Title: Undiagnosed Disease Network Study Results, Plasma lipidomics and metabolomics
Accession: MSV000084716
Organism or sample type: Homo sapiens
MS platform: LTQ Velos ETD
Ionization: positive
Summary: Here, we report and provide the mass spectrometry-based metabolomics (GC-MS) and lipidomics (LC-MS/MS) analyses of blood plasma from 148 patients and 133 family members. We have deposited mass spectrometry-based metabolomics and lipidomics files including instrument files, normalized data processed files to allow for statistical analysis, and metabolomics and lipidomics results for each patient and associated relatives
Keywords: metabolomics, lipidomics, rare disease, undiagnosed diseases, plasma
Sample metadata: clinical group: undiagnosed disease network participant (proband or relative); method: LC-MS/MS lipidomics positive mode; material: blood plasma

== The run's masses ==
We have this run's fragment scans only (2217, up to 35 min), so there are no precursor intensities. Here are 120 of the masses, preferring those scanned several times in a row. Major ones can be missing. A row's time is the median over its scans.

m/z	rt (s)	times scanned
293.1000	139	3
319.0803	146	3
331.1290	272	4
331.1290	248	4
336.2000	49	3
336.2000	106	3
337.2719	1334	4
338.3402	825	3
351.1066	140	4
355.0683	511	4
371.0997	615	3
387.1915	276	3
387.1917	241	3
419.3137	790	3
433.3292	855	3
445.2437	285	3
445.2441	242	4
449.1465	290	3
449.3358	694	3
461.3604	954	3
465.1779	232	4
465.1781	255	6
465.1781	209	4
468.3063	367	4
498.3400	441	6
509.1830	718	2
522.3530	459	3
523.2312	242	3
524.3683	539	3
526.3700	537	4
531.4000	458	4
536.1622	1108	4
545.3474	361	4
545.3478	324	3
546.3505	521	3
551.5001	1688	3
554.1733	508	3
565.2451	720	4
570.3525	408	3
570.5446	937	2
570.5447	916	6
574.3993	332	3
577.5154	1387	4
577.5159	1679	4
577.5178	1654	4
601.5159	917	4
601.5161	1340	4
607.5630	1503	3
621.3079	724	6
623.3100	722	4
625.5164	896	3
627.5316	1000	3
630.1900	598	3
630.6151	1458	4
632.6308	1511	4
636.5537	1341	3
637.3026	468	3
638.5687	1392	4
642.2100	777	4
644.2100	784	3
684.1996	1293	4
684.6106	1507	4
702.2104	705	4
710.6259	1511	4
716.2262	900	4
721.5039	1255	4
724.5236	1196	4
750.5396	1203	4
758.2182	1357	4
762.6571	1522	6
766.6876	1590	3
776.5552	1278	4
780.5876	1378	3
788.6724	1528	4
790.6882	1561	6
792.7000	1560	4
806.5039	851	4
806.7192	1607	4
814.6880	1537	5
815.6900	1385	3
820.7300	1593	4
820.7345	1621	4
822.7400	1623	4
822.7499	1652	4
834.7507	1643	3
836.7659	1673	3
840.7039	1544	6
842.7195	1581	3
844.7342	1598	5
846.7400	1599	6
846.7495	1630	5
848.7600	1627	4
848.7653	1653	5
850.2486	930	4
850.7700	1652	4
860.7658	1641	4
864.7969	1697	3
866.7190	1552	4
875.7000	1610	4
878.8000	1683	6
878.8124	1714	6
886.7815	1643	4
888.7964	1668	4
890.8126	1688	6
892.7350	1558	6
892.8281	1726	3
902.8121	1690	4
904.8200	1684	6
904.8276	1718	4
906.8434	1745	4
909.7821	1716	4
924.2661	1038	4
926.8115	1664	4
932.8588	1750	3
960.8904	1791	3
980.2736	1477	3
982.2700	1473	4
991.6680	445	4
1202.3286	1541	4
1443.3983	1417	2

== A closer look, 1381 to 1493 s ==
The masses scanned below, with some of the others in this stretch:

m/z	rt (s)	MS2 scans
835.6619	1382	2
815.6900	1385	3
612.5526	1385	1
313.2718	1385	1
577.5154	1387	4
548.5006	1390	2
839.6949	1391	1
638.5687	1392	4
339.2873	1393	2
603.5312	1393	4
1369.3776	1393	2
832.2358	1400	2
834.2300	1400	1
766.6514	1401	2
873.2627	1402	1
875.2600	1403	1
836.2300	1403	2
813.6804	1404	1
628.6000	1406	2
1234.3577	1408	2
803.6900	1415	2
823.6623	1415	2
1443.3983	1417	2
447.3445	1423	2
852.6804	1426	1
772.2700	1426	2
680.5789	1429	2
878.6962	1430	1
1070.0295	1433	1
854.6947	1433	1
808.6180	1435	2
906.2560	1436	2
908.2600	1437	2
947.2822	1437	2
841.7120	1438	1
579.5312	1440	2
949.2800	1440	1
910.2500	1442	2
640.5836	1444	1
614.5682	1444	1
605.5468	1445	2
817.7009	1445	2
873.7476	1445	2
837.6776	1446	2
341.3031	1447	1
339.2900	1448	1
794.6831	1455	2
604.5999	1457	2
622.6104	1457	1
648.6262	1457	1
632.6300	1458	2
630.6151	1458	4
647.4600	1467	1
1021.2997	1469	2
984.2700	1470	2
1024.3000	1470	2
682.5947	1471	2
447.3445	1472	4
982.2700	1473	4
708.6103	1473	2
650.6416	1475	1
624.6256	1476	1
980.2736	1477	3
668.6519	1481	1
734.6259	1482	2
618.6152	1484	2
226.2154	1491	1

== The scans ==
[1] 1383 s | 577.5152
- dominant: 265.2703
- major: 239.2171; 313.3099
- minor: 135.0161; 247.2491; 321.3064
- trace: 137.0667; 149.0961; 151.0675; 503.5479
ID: Ion formula C37H69O4+; adduct and structure open. A better scan would help confirm this. Some main peaks are unassigned, so the spectrum may be mixed.

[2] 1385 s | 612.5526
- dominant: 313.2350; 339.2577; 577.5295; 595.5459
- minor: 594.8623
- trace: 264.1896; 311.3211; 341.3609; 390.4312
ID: Best ion formula, uncertain: C37H74NO5+. Some main peaks are unassigned, so the spectrum may be mixed.

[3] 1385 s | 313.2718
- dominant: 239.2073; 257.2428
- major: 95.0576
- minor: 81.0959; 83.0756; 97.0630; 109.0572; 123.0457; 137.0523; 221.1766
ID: Best ion formula, uncertain: C19H37O3+. A better scan would help confirm this. Some main peaks are unassigned, so the spectrum may be mixed.

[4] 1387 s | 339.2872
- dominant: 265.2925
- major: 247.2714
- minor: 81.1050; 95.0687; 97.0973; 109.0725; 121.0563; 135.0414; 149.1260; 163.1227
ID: Ion formula C21H39O3+; adduct and structure open. A better scan would help confirm this. Some main peaks are unassigned, so the spectrum may be mixed.

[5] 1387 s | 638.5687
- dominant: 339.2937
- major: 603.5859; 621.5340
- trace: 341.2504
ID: Ion formula C39H76NO5+; adduct and structure open. A better scan would help confirm this.

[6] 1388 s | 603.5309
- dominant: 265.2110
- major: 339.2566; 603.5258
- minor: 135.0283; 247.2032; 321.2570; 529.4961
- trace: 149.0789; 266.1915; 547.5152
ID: Ion formula C39H71O4+; adduct and structure open. A better scan would help confirm this. Some main peaks are unassigned, so the spectrum may be mixed.

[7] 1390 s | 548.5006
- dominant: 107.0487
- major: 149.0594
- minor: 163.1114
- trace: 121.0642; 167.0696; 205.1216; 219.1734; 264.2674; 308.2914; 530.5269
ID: [M+NH4]+ of C35H62O3; probably Irganox 1076, CCCCCCCCCCCCCCCCCCOC(=O)CCc1cc(C(C)(C)C)c(O)c(C(C)(C)C)c1 or a near isomer. Class: Fatty Acyls.
Fragment ions: 264.2674 C18H34N+ | 219.1734 C15H23O+ | 167.0696 C9H11O3+ | 163.1114 C11H15O+ | 149.0594 C9H9O2+ | 107.0487 C7H7O+

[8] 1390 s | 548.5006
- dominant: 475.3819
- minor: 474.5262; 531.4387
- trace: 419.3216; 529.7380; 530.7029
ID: Ion formula C35H66NO3+; adduct and structure open. A better scan would help confirm this. Some main peaks are unassigned, so the spectrum may be mixed.

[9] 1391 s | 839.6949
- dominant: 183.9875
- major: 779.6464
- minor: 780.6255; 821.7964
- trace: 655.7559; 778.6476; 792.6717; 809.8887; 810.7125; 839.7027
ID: Best ion formula, uncertain: C49H96N2O6P+. A better scan would help confirm this.

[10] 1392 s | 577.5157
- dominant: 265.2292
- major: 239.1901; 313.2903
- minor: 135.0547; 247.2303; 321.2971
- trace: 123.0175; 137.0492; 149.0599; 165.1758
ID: Best ion formula, uncertain: C37H69O4+. A better scan would help confirm this.

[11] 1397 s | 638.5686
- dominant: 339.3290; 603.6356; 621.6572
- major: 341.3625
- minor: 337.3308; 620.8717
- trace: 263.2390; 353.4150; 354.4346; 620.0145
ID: Ion formula C39H76NO5+; adduct and structure open. A better scan would help confirm this. Some main peaks are unassigned, so the spectrum may be mixed.

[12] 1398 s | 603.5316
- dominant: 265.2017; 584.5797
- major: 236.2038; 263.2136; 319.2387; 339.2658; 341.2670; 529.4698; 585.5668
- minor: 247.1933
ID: Ion formula C39H71O4+; adduct and structure open. A better scan would help confirm this. Some main peaks are unassigned, so the spectrum may be mixed.

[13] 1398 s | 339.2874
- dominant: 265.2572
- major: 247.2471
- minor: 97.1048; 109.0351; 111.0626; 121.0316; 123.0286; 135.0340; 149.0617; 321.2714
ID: Best ion formula, uncertain: C21H39O3+. Some main peaks are unassigned, so the spectrum may be mixed.

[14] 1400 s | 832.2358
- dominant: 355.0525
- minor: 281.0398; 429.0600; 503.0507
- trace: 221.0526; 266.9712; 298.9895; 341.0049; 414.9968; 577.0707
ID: Reads as siloxane background ion. A better scan would help confirm this.

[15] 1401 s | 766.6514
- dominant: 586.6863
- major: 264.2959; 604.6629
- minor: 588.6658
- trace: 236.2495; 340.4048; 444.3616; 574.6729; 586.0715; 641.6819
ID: Ion formula C46H88NO7+; adduct and structure open. A better scan would help confirm this. Some main peaks are unassigned, so the spectrum may be mixed.

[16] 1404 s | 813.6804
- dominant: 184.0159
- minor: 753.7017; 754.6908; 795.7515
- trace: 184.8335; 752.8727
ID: Tentatively the lipid SM 42:2;O2 (C47H93N2O6P, [M+H]+). A better scan would help confirm this.
Fragment ions: 184.0159 C7H7NO3P+

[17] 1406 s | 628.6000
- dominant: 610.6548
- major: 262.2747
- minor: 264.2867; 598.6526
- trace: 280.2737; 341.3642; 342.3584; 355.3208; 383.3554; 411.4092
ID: Ion formula C42H78NO2+; adduct and structure open. A better scan would help confirm this. Some main peaks are unassigned, so the spectrum may be mixed.

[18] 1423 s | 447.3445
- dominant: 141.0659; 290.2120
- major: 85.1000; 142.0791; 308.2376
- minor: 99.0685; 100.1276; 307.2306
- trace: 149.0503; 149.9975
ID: Best ion formula, uncertain: C28H47O4+. A better scan would help confirm this. Some main peaks are unassigned, so the spectrum may be mixed.

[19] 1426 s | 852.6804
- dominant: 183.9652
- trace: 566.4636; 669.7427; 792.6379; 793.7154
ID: Best ion formula, uncertain: C50H95NO7P+. A better scan would help confirm this.

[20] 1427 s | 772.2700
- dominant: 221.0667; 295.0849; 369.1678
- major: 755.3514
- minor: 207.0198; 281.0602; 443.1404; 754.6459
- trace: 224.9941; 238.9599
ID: Reads as siloxane background ion. A better scan would help confirm this.

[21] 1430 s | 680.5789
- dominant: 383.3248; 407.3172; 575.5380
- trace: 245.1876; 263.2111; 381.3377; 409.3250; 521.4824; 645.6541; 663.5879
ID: Best ion formula, uncertain: C41H78NO6+.

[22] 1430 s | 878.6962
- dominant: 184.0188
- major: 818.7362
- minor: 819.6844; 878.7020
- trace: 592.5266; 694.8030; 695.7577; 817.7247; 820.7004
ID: Best ion formula, uncertain: C52H97NO7P+. A better scan would help confirm this. Some main peaks are unassigned, so the spectrum may be mixed.

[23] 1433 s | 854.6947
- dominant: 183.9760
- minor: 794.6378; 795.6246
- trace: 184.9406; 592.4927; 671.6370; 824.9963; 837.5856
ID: C50H97NO7P+; most likely C50H96NO7P as [M+H]+. No structure assigned. A better scan would help confirm this.
Fragment ions: 795.6246 C47H88O7P+ (loss of C3H9N) | 794.6378 C47H89NO6P+ (loss of C3H8O)

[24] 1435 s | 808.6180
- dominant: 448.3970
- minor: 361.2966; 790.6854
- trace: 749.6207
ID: Ion formula C47H87NO7P+; adduct and structure open. A better scan would help confirm this.

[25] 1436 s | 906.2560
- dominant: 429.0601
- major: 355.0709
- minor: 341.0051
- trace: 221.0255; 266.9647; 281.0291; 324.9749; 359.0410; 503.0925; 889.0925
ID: Reads as siloxane background ion. A better scan would help confirm this.

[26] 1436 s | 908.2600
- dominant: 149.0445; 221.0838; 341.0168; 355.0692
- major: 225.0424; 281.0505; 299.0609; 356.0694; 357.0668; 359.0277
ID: Fragments with one fitting formula: 149.0445 C5H9O5+. Formula: undetermined. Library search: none.

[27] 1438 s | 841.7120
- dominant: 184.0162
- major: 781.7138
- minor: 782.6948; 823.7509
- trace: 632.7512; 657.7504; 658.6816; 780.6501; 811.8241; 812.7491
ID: Likely the lipid SM 44:2;O2 (C49H97N2O6P, [M+H]+). A better scan would help confirm this.
Fragment ions: 184.0162 C7H7NO3P+

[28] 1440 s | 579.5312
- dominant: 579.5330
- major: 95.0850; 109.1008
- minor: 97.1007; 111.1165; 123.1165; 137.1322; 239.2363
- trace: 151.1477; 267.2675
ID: Best ion formula, uncertain: C37H71O4+.
Fragment ions: 579.5330 precursor | 267.2675 C18H35O+ | 239.2363 C16H31O+ | 151.1477 C11H19+ | 137.1322 C10H17+ | 123.1165 C9H15+ | 111.1165 C8H15+ | 109.1008 C8H13+ | 97.1007 C7H13+ | 95.0850 C7H11+

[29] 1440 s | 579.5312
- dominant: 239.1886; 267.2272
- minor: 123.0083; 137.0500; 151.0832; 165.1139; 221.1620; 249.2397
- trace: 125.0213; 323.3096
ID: Ion formula C37H71O4+; adduct and structure open. A better scan would help confirm this.

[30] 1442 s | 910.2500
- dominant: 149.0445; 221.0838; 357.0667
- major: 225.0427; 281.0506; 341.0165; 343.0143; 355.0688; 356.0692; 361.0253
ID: Fragments with one fitting formula: 149.0445 C5H9O5+. Formula: undetermined. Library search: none.

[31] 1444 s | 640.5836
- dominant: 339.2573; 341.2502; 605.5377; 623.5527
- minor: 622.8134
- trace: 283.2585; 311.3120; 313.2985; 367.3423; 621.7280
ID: C39H78NO5+; most likely C39H74O5 as [M+NH4]+. No structure assigned.

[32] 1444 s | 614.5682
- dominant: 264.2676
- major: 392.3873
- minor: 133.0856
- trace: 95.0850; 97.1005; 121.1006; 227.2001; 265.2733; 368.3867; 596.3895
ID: Best ion formula, uncertain: C37H76NO5+.
Fragment ions: 368.3867 C24H50NO+ | 264.2676 C18H34N+ | 227.2001 C14H27O2+ | 121.1006 C9H13+ | 97.1005 C7H13+ | 95.0850 C7H11+

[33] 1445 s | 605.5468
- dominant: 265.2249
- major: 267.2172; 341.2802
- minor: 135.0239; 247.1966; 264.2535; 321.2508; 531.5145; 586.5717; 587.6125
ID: Best ion formula, uncertain: C39H73O4+. A better scan would help confirm this.

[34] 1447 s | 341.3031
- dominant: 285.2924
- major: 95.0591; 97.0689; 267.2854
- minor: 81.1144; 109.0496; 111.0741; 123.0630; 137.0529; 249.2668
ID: Best ion formula, uncertain: C21H41O3+. A better scan would help confirm this. Some main peaks are unassigned, so the spectrum may be mixed.

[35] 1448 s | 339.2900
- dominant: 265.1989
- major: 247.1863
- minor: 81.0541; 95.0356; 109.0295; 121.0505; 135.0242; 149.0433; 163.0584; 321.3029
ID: Fragments with one fitting formula: 121.0505 C5H5N4+. Formula: undetermined. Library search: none.

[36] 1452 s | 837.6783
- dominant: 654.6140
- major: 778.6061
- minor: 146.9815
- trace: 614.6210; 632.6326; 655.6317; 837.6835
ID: Likely the lipid SM 42:1;O2 (C47H95N2O6P, [M+Na]+).
Fragment ions: 837.6835 precursor | 778.6061 C44H86NNaO6P+ (loss of C3H9N) | 654.6140 C42H81NNaO2+ | 146.9815 C2H5NaO4P+

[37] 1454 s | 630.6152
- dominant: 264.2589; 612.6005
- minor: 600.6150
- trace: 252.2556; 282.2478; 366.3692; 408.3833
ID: Ion formula C42H80NO2+; adduct and structure open. A better scan would help confirm this.

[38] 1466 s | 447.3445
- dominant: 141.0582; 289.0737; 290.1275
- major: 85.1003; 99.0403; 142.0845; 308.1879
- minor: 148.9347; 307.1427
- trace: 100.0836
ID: Best ion formula, uncertain: C28H47O4+. A better scan would help confirm this. Some main peaks are unassigned, so the spectrum may be mixed.

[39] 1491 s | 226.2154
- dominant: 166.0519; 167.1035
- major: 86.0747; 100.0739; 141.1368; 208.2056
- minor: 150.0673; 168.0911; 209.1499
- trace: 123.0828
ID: Best ion formula, uncertain: C14H28NO+. Some main peaks are unassigned, so the spectrum may be mixed.

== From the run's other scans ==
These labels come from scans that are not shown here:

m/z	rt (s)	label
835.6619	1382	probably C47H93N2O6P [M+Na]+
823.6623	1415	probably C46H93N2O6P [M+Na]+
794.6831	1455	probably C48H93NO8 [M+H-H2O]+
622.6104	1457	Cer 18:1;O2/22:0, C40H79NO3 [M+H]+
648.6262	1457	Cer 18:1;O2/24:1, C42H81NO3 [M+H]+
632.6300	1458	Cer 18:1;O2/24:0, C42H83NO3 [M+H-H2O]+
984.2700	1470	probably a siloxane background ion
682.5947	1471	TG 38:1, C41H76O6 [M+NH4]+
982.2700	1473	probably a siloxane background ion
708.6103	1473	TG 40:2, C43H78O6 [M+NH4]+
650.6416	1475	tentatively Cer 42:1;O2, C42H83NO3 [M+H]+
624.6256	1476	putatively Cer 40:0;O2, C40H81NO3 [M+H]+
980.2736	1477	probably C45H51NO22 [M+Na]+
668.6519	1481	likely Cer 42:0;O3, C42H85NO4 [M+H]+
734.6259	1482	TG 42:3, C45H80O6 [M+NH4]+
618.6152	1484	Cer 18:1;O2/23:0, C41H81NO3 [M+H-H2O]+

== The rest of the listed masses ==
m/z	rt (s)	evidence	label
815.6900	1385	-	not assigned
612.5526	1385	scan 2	tentatively C37H74NO5+ (the spectrum may be mixed)
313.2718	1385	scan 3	tentatively C19H37O3+ (the spectrum may be mixed)
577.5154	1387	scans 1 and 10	probably C37H69O4+ (the spectrum may be mixed)
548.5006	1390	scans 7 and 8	likely Irganox 1076 or an isomer, C35H62O3 [M+NH4]+, usually a lab contaminant
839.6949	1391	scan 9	tentatively C49H96N2O6P+
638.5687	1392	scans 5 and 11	probably C39H76NO5+
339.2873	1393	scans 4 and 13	probably C21H39O3+ (the spectrum may be mixed)
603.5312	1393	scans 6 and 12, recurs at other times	probably C39H71O4+ (the spectrum may be mixed) (perhaps background, or a peak's tail)
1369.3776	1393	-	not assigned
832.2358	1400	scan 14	probably a siloxane background ion
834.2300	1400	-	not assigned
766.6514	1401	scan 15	probably C46H88NO7+ (the spectrum may be mixed)
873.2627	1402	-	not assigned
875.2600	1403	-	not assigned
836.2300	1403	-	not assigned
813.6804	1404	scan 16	tentatively SM 42:2;O2, C47H93N2O6P [M+H]+
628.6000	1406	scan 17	probably C42H78NO2+ (the spectrum may be mixed)
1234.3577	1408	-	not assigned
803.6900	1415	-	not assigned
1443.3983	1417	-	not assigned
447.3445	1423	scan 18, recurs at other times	tentatively C28H47O4+ (the spectrum may be mixed) (perhaps background, or a peak's tail)
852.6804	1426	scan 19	tentatively C50H95NO7P+
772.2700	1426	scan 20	probably a siloxane background ion
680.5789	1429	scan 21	tentatively C41H78NO6+
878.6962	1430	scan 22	tentatively C52H97NO7P+ (the spectrum may be mixed)
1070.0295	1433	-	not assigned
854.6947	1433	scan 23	probably C50H96NO7P [M+H]+
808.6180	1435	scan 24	probably C47H87NO7P+
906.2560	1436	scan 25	probably a siloxane background ion
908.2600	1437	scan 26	not assigned
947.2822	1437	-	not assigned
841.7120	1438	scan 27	likely SM 44:2;O2, C49H97N2O6P [M+H]+
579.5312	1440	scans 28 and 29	tentatively C37H71O4+
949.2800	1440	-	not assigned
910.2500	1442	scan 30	not assigned
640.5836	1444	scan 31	probably C39H74O5 [M+NH4]+
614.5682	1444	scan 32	tentatively C37H76NO5+
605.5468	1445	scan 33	tentatively C39H73O4+
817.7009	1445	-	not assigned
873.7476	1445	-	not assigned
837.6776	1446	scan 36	likely SM 42:1;O2, C47H95N2O6P [M+Na]+
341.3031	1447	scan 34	tentatively C21H41O3+ (the spectrum may be mixed)
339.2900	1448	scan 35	not assigned
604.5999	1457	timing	probably [M+H-H2O]+ of the molecule that gives 622.6104 (Cer 18:1;O2/22:0)
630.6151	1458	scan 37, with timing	probably [M+H-H2O]+ of the molecule that gives 648.6262 (Cer 18:1;O2/24:1)
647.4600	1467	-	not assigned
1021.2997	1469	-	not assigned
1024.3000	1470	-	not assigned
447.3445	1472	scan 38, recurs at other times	tentatively C28H47O4+ (the spectrum may be mixed) (perhaps background, or a peak's tail)
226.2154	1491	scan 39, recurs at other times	tentatively C14H28NO+ (the spectrum may be mixed) (perhaps background, or a peak's tail)

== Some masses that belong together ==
- At 1457 s, 2 masses probably come from one molecule, Cer 18:1;O2/22:0 (C40H79NO3): 622.6104 [M+H]+ and 604.5999 [M+H-H2O]+.
- At 1457 s, 2 masses probably come from one molecule, Cer 18:1;O2/24:1 (C42H81NO3): 648.6262 [M+H]+ and 630.6151 [M+H-H2O]+.